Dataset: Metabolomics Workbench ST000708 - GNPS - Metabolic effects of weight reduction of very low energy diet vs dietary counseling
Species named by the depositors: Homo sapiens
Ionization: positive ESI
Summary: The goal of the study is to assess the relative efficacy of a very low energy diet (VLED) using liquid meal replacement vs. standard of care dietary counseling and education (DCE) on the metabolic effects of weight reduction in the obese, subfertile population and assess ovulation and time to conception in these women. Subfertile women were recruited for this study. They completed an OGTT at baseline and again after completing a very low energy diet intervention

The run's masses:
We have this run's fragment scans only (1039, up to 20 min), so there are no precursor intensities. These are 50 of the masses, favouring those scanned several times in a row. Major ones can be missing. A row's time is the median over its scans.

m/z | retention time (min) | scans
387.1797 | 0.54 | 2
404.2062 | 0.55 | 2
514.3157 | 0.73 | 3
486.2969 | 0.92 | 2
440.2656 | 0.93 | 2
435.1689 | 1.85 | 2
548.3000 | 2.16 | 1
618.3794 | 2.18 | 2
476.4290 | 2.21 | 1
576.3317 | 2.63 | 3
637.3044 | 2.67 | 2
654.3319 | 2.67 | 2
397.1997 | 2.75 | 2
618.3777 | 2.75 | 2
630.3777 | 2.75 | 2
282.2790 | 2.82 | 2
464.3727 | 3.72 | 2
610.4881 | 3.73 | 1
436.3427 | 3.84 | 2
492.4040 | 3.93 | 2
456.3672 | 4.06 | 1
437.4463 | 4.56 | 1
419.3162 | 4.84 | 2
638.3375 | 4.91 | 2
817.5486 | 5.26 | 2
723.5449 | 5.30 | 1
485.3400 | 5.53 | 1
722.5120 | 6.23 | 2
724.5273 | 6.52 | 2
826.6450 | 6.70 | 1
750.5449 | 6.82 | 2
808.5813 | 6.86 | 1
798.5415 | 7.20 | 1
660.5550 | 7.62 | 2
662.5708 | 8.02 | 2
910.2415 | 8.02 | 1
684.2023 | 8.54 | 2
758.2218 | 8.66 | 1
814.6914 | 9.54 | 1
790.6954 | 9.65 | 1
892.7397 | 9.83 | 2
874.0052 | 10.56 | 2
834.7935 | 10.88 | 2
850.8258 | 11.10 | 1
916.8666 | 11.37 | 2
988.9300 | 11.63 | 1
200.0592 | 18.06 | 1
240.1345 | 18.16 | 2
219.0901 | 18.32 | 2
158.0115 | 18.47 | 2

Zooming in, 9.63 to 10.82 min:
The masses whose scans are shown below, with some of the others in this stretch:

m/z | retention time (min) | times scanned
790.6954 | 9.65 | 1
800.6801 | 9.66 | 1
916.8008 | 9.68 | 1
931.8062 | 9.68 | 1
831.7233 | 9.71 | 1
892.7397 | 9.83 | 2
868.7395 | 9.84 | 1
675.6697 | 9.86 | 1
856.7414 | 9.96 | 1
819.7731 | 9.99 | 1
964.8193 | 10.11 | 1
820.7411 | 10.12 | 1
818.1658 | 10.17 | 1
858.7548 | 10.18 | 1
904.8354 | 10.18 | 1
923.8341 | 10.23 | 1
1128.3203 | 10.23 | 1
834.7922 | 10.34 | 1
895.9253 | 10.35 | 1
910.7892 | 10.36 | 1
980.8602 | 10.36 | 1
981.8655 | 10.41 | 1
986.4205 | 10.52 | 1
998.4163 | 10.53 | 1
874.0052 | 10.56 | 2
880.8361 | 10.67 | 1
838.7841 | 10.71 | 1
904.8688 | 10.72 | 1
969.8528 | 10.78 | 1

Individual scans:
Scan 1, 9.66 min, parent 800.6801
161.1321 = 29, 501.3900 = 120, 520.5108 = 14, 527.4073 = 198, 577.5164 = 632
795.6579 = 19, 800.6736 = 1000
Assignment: Ion formula probably C50H90NO6+.
Peaks:
  m/z 161.1321 C12H17+
  m/z 527.4073 C34H55O4+
  m/z 577.5164 C37H69O4+
  m/z 800.6736 precursor

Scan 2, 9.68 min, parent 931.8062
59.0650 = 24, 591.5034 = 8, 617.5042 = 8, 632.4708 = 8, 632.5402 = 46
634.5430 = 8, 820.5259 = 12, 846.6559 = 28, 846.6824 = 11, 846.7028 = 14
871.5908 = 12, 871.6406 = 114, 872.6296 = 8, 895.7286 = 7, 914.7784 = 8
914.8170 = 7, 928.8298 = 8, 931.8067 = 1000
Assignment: The ion is C57H107N2O7+. This ion alone may not settle the call.

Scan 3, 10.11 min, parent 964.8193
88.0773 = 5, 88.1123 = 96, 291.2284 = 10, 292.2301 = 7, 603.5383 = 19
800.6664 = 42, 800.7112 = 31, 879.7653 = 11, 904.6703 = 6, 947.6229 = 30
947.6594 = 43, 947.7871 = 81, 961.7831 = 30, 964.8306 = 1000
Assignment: Precursor loses NH3 to 947.7871. Small ions: 88.1123 C5H14N+.

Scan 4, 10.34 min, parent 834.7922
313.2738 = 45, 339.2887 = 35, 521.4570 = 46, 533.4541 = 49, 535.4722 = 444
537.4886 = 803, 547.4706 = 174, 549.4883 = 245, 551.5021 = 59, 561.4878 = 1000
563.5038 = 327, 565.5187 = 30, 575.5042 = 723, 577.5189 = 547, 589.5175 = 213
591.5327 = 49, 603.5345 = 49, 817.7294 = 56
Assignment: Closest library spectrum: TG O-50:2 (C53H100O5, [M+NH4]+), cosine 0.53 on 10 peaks; too weak to name it.

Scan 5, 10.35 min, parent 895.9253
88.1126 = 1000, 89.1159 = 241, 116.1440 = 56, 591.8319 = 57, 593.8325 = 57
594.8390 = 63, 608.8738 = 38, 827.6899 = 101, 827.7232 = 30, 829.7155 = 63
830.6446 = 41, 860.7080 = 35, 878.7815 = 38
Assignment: Small ions: 116.1440 C7H18N+, 88.1126 C5H14N+.

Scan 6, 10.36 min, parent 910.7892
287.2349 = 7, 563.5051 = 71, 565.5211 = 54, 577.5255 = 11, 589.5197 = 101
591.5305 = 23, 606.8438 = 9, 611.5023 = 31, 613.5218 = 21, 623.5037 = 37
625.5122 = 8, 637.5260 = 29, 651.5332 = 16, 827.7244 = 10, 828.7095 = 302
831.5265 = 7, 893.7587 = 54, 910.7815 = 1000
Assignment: The ion is C58H104NO6+. This scan alone may not settle the call.
Peaks:
  m/z 563.5051 C36H67O4+
  m/z 589.5197 C38H69O4+
  m/z 591.5305 C38H71O4+
  m/z 611.5023 C40H67O4+
  m/z 613.5218 C40H69O4+
  m/z 623.5037 C41H67O4+
  m/z 651.5332 C43H71O4+
  m/z 828.7095 C52H94NO6+ loss of C6H10
  m/z 893.7587 C58H101O6+ loss of NH3
  m/z 910.7815 precursor

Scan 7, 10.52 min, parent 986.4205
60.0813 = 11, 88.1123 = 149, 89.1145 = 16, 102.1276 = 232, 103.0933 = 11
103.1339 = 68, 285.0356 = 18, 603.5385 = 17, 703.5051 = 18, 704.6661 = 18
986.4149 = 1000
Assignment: Small ions: 102.1276 C6H16N+, 88.1123 C5H14N+.

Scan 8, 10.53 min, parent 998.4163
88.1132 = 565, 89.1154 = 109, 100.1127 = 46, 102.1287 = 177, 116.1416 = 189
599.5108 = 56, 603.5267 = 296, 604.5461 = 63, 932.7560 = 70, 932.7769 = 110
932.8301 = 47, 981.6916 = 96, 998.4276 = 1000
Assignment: Small ions: 102.1287 C6H16N+, 100.1127 C6H14N+.

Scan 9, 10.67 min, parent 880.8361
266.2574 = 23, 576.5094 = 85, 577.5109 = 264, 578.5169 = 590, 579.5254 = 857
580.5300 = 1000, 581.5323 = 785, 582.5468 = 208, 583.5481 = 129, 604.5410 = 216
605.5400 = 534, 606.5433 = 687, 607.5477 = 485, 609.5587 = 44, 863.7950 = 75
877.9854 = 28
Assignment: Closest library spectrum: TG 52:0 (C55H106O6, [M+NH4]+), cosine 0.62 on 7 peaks; too weak to name it.

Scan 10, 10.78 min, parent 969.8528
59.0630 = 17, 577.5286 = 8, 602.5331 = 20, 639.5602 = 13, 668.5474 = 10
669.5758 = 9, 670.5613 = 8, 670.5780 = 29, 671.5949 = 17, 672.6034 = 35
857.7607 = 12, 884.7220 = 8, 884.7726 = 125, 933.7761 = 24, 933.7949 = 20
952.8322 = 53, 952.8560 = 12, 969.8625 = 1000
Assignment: Ion formula probably C61H113N2O6+. This ion alone may not settle the call.
Peaks:
  m/z 577.5286 C36H69N2O3+
  m/z 602.5331 C35H72NO6+
  m/z 639.5602 C42H73NO3+•
  m/z 669.5758 C39H77N2O6+
  m/z 670.5780 C43H76NO4+
  m/z 857.7607 C55H101O6+
  m/z 884.7726 C56H102NO6+ loss of C5H11N
  m/z 952.8322 C61H110NO6+ loss of NH3
  m/z 969.8625 precursor

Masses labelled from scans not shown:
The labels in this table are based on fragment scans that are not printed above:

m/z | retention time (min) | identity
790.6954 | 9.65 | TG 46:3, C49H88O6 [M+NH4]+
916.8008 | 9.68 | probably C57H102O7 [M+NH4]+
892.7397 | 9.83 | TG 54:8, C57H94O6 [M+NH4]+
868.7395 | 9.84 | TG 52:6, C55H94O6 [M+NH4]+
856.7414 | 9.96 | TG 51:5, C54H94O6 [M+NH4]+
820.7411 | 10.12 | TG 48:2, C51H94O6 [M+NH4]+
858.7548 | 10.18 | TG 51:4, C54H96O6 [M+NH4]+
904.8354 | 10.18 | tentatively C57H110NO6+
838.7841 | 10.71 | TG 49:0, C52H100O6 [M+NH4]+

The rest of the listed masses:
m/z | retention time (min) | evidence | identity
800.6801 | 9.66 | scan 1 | tentatively C50H90NO6+
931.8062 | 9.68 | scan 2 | probably C57H107N2O7+
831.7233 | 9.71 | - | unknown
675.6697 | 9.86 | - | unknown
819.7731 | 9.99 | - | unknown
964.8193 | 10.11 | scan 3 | unknown
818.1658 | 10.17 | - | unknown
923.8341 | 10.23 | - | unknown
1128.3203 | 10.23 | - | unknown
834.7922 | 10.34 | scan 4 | unknown
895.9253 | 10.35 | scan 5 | unknown
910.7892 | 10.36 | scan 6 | probably C58H104NO6+
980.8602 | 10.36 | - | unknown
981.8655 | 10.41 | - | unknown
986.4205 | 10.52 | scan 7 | unknown
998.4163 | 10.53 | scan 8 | unknown
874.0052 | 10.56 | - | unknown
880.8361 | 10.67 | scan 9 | unknown
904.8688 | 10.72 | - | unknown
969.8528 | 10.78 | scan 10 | tentatively C61H113N2O6+